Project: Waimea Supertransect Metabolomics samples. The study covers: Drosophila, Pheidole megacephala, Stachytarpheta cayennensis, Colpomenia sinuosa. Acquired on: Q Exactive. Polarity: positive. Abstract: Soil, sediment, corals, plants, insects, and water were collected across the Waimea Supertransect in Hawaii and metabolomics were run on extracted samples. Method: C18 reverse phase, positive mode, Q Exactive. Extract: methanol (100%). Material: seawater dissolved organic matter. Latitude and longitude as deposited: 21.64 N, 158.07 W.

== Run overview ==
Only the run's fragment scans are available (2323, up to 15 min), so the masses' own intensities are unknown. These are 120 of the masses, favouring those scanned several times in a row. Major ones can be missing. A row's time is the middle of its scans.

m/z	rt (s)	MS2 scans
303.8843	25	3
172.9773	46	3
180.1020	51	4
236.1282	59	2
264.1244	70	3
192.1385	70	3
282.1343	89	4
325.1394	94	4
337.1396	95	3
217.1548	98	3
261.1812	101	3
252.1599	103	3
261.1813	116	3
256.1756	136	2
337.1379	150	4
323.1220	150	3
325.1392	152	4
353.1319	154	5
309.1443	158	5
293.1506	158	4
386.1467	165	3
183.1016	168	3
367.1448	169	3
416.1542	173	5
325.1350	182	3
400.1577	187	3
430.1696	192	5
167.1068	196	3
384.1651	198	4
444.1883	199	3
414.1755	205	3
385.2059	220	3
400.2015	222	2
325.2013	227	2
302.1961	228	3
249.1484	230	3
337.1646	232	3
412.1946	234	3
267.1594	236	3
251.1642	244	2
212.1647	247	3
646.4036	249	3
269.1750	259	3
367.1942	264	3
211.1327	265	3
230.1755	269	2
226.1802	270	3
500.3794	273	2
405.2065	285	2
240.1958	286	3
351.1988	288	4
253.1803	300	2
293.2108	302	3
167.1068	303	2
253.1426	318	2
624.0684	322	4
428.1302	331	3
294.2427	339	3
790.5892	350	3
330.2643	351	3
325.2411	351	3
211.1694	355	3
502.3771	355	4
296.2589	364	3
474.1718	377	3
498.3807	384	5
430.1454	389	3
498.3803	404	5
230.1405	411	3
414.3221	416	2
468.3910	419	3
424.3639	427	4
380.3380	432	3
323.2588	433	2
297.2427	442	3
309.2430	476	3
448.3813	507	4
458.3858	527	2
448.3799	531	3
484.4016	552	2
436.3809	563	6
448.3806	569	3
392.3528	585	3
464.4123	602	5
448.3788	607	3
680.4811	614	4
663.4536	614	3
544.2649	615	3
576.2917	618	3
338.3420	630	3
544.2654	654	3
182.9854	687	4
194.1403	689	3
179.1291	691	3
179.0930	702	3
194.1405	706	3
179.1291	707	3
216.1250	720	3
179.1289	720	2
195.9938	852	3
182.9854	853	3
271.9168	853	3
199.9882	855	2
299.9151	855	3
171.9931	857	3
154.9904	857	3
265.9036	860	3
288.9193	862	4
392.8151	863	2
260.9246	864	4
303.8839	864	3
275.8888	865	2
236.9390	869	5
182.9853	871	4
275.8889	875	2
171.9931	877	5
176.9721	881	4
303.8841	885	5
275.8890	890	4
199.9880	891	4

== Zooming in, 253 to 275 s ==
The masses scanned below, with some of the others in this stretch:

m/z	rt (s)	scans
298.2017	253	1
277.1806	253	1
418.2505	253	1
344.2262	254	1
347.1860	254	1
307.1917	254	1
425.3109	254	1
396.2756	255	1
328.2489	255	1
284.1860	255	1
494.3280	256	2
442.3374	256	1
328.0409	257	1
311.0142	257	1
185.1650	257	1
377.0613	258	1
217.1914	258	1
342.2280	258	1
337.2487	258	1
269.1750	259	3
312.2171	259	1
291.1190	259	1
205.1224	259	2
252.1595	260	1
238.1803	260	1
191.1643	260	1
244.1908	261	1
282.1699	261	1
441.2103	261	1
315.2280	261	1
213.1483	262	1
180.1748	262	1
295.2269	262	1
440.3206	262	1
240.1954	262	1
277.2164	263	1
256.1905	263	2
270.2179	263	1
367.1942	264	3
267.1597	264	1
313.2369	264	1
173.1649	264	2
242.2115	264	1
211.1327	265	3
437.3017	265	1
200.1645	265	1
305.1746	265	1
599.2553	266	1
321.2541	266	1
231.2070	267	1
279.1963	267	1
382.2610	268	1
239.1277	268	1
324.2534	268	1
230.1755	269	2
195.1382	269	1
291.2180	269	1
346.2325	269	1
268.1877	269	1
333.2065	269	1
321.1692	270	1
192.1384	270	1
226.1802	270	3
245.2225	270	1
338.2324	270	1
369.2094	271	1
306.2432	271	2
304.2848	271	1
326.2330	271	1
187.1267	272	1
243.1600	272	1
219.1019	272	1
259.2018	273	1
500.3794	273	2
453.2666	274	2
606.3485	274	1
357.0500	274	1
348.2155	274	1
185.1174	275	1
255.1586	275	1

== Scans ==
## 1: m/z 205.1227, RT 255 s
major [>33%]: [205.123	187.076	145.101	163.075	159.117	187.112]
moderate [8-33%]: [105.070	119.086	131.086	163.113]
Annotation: The ion is C13H17O2+. Estimated probability 1.00.
Peak assignments: 105.070 C8H9+; 119.086 C9H11+ (C4H6O2 lost); 131.086 C10H11+ (C3H6O2 lost); 145.101 C11H13+ (C2H4O2 lost); 159.117 C12H15+ (CH2O2 lost); 163.075 C10H11O2+ (C3H6 lost); 163.113 C11H15O+ (C2H2O lost); 187.112 C13H15O+ (H2O lost); 205.123 C13H17O2+ (precursor)

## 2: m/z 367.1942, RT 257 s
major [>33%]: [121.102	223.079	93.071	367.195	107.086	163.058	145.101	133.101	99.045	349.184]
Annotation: Ion formula probably C20H31O4S+. Estimated probability 0.82.
Peak assignments: 93.071 C7H9+; 99.045 C5H7O2+; 107.086 C8H11+; 121.102 C9H13+; 133.101 C10H13+; 145.101 C11H13+; 163.058 C10H11S+; 223.079 C12H15O2S+; 349.184 C20H29O3S+ (H2O lost); 367.195 C20H31O4S+ (precursor)

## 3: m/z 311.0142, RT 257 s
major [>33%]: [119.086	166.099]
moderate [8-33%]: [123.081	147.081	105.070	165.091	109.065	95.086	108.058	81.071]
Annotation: Low-mass fragments fit 109.065 C7H9O+, 105.070 C8H9+, 95.086 C7H11+, 81.071 C6H9+.

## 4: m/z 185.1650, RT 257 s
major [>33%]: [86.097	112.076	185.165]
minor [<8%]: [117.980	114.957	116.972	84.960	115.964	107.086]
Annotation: The ion is C10H21N2O+. Estimated probability 1.00.
Peak assignments: 86.097 C5H12N+ (C5H9NO lost); 112.076 C6H10NO+ (C4H11N lost); 185.165 C10H21N2O+ (precursor)

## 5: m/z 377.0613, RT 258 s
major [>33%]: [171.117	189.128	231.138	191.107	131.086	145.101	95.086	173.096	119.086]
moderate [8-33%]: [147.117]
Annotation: Low-mass fragments fit 171.117 C13H15+, 147.117 C11H15+, 145.101 C11H13+, 131.086 C10H11+, 119.086 C9H11+, 95.086 C7H11+.

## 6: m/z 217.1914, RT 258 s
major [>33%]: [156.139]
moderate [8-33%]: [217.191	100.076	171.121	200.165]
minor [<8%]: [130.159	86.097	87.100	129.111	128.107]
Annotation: C11H25N2O2+; most likely C11H24N2O2 as [M+H]+. No structure assigned. Estimated probability 0.96.
Peak assignments: 86.097 C5H12N+; 100.076 C5H10NO+; 130.159 C8H20N+ (C3H5NO2 lost); 156.139 C9H18NO+ (C2H7NO lost); 200.165 C11H22NO2+ (NH3 lost); 217.191 C11H25N2O2+ (precursor)

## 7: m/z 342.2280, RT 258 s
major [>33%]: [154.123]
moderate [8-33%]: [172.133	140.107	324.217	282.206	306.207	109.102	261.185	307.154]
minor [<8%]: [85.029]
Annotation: C18H32NO5+; most likely C18H31NO5 as [M+H]+. No structure assigned. Estimated probability 0.87.
Peak assignments: 85.029 C4H5O2+; 109.102 C8H13+; 140.107 C8H14NO+; 154.123 C9H16NO+; 172.133 C9H18NO2+; 261.185 C17H25O2+; 306.207 C18H28NO3+ (2 H2O lost); 324.217 C18H30NO4+ (H2O lost)

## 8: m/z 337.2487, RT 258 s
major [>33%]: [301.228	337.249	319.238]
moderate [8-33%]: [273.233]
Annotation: C19H33N2O3+; most likely C19H32N2O3 as [M+H]+. No structure assigned. Estimated probability 0.75.
Structure candidates for C19H32N2O3 [M+H]+, most likely first: CCCCCC(O)C=CC1C2CC(NN2)C1C=CCCCC(=O)O: 0.27; 11-hydroxy-4-(1H-pyrrol-2-ylamino)pentadec-2-enoic acid, CCCCC(O)CCCCCCC(C=CC(=O)O)Nc1ccc[nH]1: 0.09; 8-(5-octyl-2-oxoimidazol-4-yl)octanoic acid, CCCCCCCCC1=NC(=O)N=C1CCCCCCCC(=O)O: 0.06; other: 0.58
Peak assignments: 273.233 C18H29N2+ (CH2O2 + H2O lost); 301.228 C19H29N2O+ (2 H2O lost); 319.238 C19H31N2O2+ (H2O lost); 337.249 C19H33N2O3+ (precursor)

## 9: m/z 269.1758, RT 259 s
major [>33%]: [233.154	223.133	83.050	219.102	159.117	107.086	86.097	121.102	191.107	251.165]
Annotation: Low-mass fragments fit 121.102 C9H13+, 107.086 C8H11+, 86.097 C5H12N+, 83.050 C5H7O+. Possible markers: 86.097 (leucine or isoleucine immonium).

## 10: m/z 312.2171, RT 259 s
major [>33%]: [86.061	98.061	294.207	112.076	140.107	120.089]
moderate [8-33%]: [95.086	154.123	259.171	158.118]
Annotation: The ion is C17H30NO4+. Estimated probability 0.94.
Peak assignments: 86.061 C4H8NO+; 95.086 C7H11+; 98.061 C5H8NO+; 112.076 C6H10NO+; 140.107 C8H14NO+; 154.123 C9H16NO+; 158.118 C8H16NO2+; 259.171 C17H23O2+ (2 H2O + NH3 lost); 294.207 C17H28NO3+ (H2O lost)

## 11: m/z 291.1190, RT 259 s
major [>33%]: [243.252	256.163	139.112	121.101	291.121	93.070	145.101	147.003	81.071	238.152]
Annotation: Ion formula probably C11H19N2O7+. This spectrum alone may not be enough to confirm it. Estimated probability 0.51.
Structure candidates, most likely first: Chrysopine, NC(=O)CCC1NCC2(OCC(O)C(O)C2O)OC1=O as [M+H]+: 0.11; NC(=O)CCC(NCC(=O)C(O)C(O)C(O)CO)C(=O)O as [M+H-H2O]+: 0.10; other: 0.79
Peak assignments: 81.071 C6H9+; 93.070 C7H9+; 121.101 C9H13+; 139.112 C9H15O+; 147.003 C3H3N2O5+; 291.121 C11H19N2O7+ (precursor)

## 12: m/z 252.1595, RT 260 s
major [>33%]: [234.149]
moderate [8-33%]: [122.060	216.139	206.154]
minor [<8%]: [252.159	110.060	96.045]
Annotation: C14H22NO3+; most likely C14H21NO3 as [M+H]+. No structure assigned. Estimated probability 0.97.
Peak assignments: 110.060 C6H8NO+; 122.060 C7H8NO+; 206.154 C13H20NO+ (CH2O2 lost); 216.139 C14H18NO+ (2 H2O lost); 234.149 C14H20NO2+ (H2O lost); 252.159 C14H22NO3+ (precursor)

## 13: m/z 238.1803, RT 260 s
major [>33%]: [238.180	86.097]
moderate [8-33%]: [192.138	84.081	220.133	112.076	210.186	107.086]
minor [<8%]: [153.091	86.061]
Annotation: C14H24NO2+; most likely C14H23NO2 as [M+H]+. No structure assigned. Estimated probability 0.82.
Peak assignments: 84.081 C5H10N+; 86.061 C4H8NO+; 86.097 C5H12N+; 107.086 C8H11+; 112.076 C6H10NO+; 153.091 C9H13O2+ (C5H11N lost); 192.138 C12H18NO+ (C2H6O lost); 210.186 C13H24NO+ (CO lost); 238.180 C14H24NO2+ (precursor)

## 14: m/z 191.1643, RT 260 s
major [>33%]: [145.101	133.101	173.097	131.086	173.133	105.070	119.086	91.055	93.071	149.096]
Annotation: C10H23O3+; most likely C10H22O3 as [M+H]+. No structure assigned. Some main peaks are unassigned, so the spectrum may be mixed.

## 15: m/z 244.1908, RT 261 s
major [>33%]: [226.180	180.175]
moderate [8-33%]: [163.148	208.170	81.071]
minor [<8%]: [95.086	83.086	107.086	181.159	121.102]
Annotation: C13H26NO3+; most likely C13H25NO3 as [M+H]+. No structure assigned. Estimated probability 0.99.
Structure candidates for C13H25NO3 [M+H]+, most likely first: 13-amino-13-oxotridecanoic acid, NC(=O)CCCCCCCCCCCC(=O)O (in silico): 0.21; other: 0.79
Peak assignments: 81.071 C6H9+; 83.086 C6H11+; 95.086 C7H11+; 107.086 C8H11+; 121.102 C9H13+; 163.148 C12H19+; 180.175 C12H22N+ (CH2O2 + H2O lost); 181.159 C12H21O+ (CH5NO2 lost); 208.170 C13H22NO+ (2 H2O lost); 226.180 C13H24NO2+ (H2O lost)

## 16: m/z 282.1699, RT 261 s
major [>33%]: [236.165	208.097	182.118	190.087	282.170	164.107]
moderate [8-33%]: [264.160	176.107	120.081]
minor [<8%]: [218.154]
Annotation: The ion is C15H24NO4+. Estimated probability 1.00.
Peak assignments: 120.081 C8H10N+; 164.107 C10H14NO+; 176.107 C11H14NO+; 182.118 C10H16NO2+; 208.097 C11H14NO3+ (C4H10O lost); 236.165 C14H22NO2+ (CH2O2 lost); 264.160 C15H22NO3+ (H2O lost); 282.170 C15H24NO4+ (precursor)

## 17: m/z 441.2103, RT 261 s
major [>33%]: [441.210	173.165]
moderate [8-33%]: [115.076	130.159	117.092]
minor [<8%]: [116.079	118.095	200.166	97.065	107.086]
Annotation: The ion is C20H34NaO9+. Another ion of the same compound would help confirm this.

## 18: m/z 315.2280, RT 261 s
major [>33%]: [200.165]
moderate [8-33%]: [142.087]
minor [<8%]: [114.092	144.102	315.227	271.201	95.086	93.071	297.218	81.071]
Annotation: C16H31N2O4+; most likely C16H30N2O4 as [M+H]+. No structure assigned. Estimated probability 0.84.
Peak assignments: 93.071 C7H9+; 95.086 C7H11+; 114.092 C6H12NO+; 142.087 C7H12NO2+; 144.102 C7H14NO2+; 200.165 C11H22NO2+; 297.218 C16H29N2O3+ (H2O lost); 315.227 C16H31N2O4+ (precursor)

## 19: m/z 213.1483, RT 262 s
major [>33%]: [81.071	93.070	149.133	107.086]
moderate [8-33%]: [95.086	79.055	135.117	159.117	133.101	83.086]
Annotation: The ion is C12H21O3+. Estimated probability 1.00.
Peak assignments: 79.055 C6H7+; 81.071 C6H9+; 83.086 C6H11+; 93.070 C7H9+; 95.086 C7H11+; 107.086 C8H11+; 133.101 C10H13+; 135.117 C10H15+ (C2H6O3 lost); 149.133 C11H17+ (CH2O2 + H2O lost); 159.117 C12H15+ (3 H2O lost)

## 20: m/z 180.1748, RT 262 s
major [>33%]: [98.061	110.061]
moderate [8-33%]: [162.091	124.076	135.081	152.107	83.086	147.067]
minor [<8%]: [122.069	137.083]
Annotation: Ion formula probably C12H22N+. May be an in-source fragment.

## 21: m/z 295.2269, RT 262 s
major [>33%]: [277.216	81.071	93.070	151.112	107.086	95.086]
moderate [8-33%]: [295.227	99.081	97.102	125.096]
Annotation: The ion is C18H31O3+. Estimated probability 1.00.
Peak assignments: 81.071 C6H9+; 93.070 C7H9+; 95.086 C7H11+; 97.102 C7H13+; 99.081 C6H11O+; 107.086 C8H11+; 125.096 C8H13O+; 151.112 C10H15O+; 277.216 C18H29O2+ (H2O lost); 295.227 C18H31O3+ (precursor)

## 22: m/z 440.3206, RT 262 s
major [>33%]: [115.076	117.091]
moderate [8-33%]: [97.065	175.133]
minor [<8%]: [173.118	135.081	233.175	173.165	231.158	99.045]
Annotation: C21H46NO8+; most likely C21H42O8 as [M+NH4]+. No structure assigned. Estimated probability 0.94. Likely class: Organooxygen compounds.
Peak assignments: 97.065 C6H9O+; 115.076 C6H11O2+; 117.091 C6H13O2+; 135.081 C9H11O+; 173.118 C9H17O3+; 175.133 C9H19O3+

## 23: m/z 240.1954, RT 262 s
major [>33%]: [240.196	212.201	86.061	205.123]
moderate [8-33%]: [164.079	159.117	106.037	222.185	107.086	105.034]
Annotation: Mass differences fit H2O to 222.185, CO to 212.201. Low-mass fragments fit 107.086 C8H11+, 86.061 C4H8NO+.

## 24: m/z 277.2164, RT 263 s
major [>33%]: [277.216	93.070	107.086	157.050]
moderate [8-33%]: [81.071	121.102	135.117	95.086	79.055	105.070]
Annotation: The ion is C18H29O2+. Estimated probability 1.00.
Peak assignments: 79.055 C6H7+; 81.071 C6H9+; 93.070 C7H9+; 95.086 C7H11+; 105.070 C8H9+; 107.086 C8H11+; 121.102 C9H13+; 135.117 C10H15+; 277.216 C18H29O2+ (precursor)

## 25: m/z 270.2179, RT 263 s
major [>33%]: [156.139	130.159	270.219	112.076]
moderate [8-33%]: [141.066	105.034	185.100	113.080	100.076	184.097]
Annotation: Low-mass fragments fit 141.066 C6H9N2O2+, 130.159 C8H20N+, 112.076 C6H10NO+, 100.076 C5H10NO+. Formula candidates: C14H28N3O2+, score 0.35.

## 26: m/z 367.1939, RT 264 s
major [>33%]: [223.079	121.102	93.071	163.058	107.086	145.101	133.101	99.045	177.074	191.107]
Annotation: Ion formula probably C20H31O4S+. Estimated probability 0.82.
Peak assignments: 93.071 C7H9+; 99.045 C5H7O2+; 107.086 C8H11+; 121.102 C9H13+; 133.101 C10H13+; 145.101 C11H13+; 163.058 C10H11S+; 177.074 C11H13S+; 191.107 C12H15O2+; 223.079 C12H15O2S+

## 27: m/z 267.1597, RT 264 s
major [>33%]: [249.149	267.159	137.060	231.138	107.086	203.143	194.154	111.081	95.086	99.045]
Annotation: Mass differences fit 2 H2O to 231.138, CH2O2 + H2O to 203.143. Low-mass fragments fit 111.081 C7H11O+, 107.086 C8H11+, 99.045 C5H7O2+, 95.086 C7H11+.

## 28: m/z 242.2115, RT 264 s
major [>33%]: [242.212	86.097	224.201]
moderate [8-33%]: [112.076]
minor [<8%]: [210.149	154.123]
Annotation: C14H28NO2+; most likely C14H27NO2 as [M+H]+. No structure assigned. Estimated probability 0.97.
Peak assignments: 86.097 C5H12N+; 112.076 C6H10NO+; 224.201 C14H26NO+ (H2O lost); 242.212 C14H28NO2+ (precursor)

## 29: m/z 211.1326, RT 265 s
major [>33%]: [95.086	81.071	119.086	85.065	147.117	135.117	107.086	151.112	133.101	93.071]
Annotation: The ion is C12H19O3+. Estimated probability 1.00.
Peak assignments: 81.071 C6H9+; 85.065 C5H9O+; 93.071 C7H9+; 95.086 C7H11+; 107.086 C8H11+; 119.086 C9H11+ (C3H8O3 lost); 133.101 C10H13+ (C2H6O3 lost); 135.117 C10H15+ (C2H4O3 lost); 147.117 C11H15+ (CH2O2 + H2O lost); 151.112 C10H15O+ (C2H4O2 lost)

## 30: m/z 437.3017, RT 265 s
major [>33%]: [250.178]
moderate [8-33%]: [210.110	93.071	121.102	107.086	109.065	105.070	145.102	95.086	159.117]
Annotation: Formula candidates: C24H41N2O5+, score 0.81. If C24H41N2O5+: peaks explained: 159.117 C12H15+, 145.102 C11H13+, 121.102 C9H13+, 109.065 C7H9O+, 107.086 C8H11+, 105.070 C8H9+, 95.086 C7H11+, 93.071 C7H9+.

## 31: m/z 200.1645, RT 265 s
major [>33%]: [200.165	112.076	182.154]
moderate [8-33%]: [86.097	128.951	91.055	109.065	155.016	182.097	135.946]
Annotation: The ion is C11H22NO2+. Estimated probability 0.93.
Peak assignments: 86.097 C5H12N+; 91.055 C7H7+; 109.065 C7H9O+; 112.076 C6H10NO+ (C5H12O lost); 182.154 C11H20NO+ (H2O lost); 200.165 C11H22NO2+ (precursor)

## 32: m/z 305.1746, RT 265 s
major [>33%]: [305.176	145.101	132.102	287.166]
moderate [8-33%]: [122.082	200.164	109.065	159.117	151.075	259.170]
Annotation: The ion is C18H25O4+. Estimated probability 1.00.
Peak assignments: 109.065 C7H9O+; 145.101 C11H13+; 151.075 C9H11O2+; 159.117 C12H15+; 259.170 C17H23O2+ (CH2O2 lost); 287.166 C18H23O3+ (H2O lost); 305.176 C18H25O4+ (precursor)

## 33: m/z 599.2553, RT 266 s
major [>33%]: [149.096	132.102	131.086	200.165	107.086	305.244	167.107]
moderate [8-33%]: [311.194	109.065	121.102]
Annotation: Low-mass fragments fit 131.086 C10H11+, 121.102 C9H13+, 109.065 C7H9O+, 107.086 C8H11+. Formula candidates: C38H35N2O5+, score 0.11.

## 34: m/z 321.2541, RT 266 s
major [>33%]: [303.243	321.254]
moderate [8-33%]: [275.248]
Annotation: The ion is C19H33N2O2+. Estimated probability 0.99.
Peak assignments: 275.248 C18H31N2+ (CH2O2 lost); 303.243 C19H31N2O+ (H2O lost); 321.254 C19H33N2O2+ (precursor)

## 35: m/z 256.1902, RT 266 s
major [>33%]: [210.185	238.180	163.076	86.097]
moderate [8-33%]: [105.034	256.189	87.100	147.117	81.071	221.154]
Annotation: Ion formula probably C14H26NO3+. Estimated probability 0.85.
Peak assignments: 81.071 C6H9+; 86.097 C5H12N+; 105.034 C7H5O+; 147.117 C11H15+; 210.185 C13H24NO+ (CH2O2 lost); 221.154 C14H21O2+ (H2O + NH3 lost); 238.180 C14H24NO2+ (H2O lost); 256.189 C14H26NO3+ (precursor)

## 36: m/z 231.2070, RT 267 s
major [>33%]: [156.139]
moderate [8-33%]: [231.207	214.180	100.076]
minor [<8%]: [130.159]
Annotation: C12H27N2O2+; most likely C12H26N2O2 as [M+H]+. No structure assigned. Estimated probability 0.92.
Peak assignments: 100.076 C5H10NO+; 130.159 C8H20N+; 156.139 C9H18NO+ (C3H9NO lost); 214.180 C12H24NO2+ (NH3 lost); 231.207 C12H27N2O2+ (precursor)

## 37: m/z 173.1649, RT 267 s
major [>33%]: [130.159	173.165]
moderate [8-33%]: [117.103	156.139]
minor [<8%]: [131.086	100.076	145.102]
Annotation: The ion is C9H21N2O+. Estimated probability 1.00.
Peak assignments: 117.103 C5H13N2O+ (C4H8 lost); 130.159 C8H20N+ (HNCO lost); 156.139 C9H18NO+ (NH3 lost); 173.165 C9H21N2O+ (precursor)

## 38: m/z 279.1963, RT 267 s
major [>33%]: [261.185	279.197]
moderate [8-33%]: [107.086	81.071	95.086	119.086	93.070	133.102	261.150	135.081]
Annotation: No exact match. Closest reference: 8-[3-oxo-2-[(E)-pent-2-enyl]cyclopenten-1-yl]octanoic acid, CCC=CCC1=C(CCCCCCCC(=O)O)CCC1=O ([M+H]+ 293.2111), shifted by -14.0157 (-CH2). Formula C17H26O3, [M+H]+. Reads as one CH2 fewer (demethylated form or lower homolog). Treat the relationship as a lead only.
Peak assignments: 81.071 C6H9+; 93.070 C7H9+; 95.086 C7H11+; 107.086 C8H11+; 119.086 C9H11+; 133.102 C10H13+; 135.081 C9H11O+; 261.185 C17H25O2+ (H2O lost); 279.197 C17H27O3+ (precursor)

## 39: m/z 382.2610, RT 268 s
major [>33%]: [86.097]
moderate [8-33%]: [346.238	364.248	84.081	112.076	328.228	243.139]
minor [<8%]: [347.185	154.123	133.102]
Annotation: Low-mass fragments fit 133.102 C10H13+, 112.076 C6H10NO+, 86.097 C5H12N+, 84.081 C5H10N+. Possible markers: 86.097 (leucine or isoleucine immonium).

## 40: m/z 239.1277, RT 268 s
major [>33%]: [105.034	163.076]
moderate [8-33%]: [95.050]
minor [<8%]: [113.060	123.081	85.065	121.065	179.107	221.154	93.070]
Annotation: C13H19O4+; most likely C13H18O4 as [M+H]+. No structure assigned. Estimated probability 0.96.
Peak assignments: 85.065 C5H9O+; 93.070 C7H9+; 95.050 C6H7O+; 105.034 C7H5O+; 113.060 C6H9O2+; 121.065 C8H9O+; 123.081 C8H11O+; 163.076 C10H11O2+ (C3H8O2 lost); 179.107 C11H15O2+ (C2H4O2 lost)

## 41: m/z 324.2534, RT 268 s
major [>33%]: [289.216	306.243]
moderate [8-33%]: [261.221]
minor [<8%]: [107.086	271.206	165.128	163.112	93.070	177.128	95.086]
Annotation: The ion is C19H34NO3+. Estimated probability 1.00.
Peak assignments: 93.070 C7H9+; 95.086 C7H11+; 107.086 C8H11+; 163.112 C11H15O+; 165.128 C11H17O+; 177.128 C12H17O+; 261.221 C18H29O+ (CH5NO2 lost); 289.216 C19H29O2+ (H2O + NH3 lost); 306.243 C19H32NO2+ (H2O lost)

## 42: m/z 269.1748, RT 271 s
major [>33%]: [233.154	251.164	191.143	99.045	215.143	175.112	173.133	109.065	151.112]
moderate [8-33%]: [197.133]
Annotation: The ion is C15H25O4+. Estimated probability 1.00.
Peak assignments: 99.045 C5H7O2+; 109.065 C7H9O+; 151.112 C10H15O+; 173.133 C13H17+; 175.112 C12H15O+; 191.143 C13H19O+ (C2H6O3 lost); 197.133 C15H17+; 215.143 C15H19O+ (3 H2O lost); 233.154 C15H21O2+ (2 H2O lost); 251.164 C15H23O3+ (H2O lost)

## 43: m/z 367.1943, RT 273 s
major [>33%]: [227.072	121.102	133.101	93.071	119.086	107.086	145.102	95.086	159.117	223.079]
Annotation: Low-mass fragments fit 145.102 C11H13+, 133.101 C10H13+, 121.102 C9H13+, 119.086 C9H11+, 107.086 C8H11+, 95.086 C7H11+, 93.071 C7H9+.

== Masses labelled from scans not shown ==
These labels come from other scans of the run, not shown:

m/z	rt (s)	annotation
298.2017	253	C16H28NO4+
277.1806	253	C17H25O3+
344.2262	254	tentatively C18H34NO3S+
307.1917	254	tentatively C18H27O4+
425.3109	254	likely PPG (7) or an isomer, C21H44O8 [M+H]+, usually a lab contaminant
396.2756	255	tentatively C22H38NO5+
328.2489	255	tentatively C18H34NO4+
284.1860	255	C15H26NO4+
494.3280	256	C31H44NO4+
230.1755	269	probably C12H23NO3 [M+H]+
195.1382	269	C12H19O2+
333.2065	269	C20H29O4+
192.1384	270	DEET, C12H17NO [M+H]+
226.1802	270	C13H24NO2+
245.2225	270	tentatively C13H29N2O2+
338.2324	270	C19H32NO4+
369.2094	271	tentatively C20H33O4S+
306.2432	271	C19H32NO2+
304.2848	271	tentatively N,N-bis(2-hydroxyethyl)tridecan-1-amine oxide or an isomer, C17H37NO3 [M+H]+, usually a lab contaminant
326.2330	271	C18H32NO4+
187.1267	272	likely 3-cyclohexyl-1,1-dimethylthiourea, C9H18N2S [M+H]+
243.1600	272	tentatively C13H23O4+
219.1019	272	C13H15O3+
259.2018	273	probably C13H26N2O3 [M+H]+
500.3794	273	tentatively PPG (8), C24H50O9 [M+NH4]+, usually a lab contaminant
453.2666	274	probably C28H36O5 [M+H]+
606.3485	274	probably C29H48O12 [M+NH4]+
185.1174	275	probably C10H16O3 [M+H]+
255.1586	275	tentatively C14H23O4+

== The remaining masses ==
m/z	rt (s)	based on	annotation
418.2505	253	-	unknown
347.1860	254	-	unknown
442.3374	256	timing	probably [M+NH4]+ of the molecule that gives 425.3109 (likely PPG (7) or an isomer), usually a lab contaminant
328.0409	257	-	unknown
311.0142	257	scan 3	unknown
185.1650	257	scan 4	C10H21N2O+
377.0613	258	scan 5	unknown
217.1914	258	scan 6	probably C11H24N2O2 [M+H]+
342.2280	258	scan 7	probably C18H31NO5 [M+H]+
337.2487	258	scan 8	probably C19H32N2O3 [M+H]+
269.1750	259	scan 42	C15H25O4+
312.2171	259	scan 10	C17H30NO4+
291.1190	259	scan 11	tentatively C11H19N2O7+
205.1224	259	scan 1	C13H17O2+
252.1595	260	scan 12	probably C14H21NO3 [M+H]+
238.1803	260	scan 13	probably C14H23NO2 [M+H]+
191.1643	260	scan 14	probably C10H22O3 [M+H]+ (the spectrum may be mixed)
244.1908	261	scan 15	probably C13H25NO3 [M+H]+
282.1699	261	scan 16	C15H24NO4+
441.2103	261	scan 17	probably C20H34NaO9+
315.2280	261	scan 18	probably C16H30N2O4 [M+H]+
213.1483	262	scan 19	C12H21O3+
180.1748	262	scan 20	tentatively C12H22N+
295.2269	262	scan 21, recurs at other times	C18H31O3+ (perhaps background, or a peak's tail)
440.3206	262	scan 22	probably C21H42O8 [M+NH4]+
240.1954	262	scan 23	unknown
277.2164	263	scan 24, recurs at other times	C18H29O2+ (perhaps background, or a peak's tail)
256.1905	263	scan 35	tentatively C14H26NO3+
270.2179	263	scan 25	unknown
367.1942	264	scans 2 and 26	tentatively C20H31O4S+
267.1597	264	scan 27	unknown
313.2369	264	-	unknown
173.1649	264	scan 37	C9H21N2O+
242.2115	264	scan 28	probably C14H27NO2 [M+H]+
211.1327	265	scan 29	C12H19O3+
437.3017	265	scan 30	unknown
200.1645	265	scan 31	C11H22NO2+
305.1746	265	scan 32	C18H25O4+
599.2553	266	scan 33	unknown
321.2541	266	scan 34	C19H33N2O2+
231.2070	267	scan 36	probably C12H26N2O2 [M+H]+
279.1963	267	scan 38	probably C17H26O3 [M+H]+
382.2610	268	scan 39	unknown
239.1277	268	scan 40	probably C13H18O4 [M+H]+
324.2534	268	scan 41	C19H34NO3+
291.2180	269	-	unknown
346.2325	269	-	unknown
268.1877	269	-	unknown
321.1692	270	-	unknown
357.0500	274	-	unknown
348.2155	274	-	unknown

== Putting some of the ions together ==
- At 254 s, 2 masses probably come from one molecule, likely PPG (7) or an isomer (C21H44O8), usually a lab contaminant: 425.3109 [M+H]+ and 442.3374 [M+NH4]+.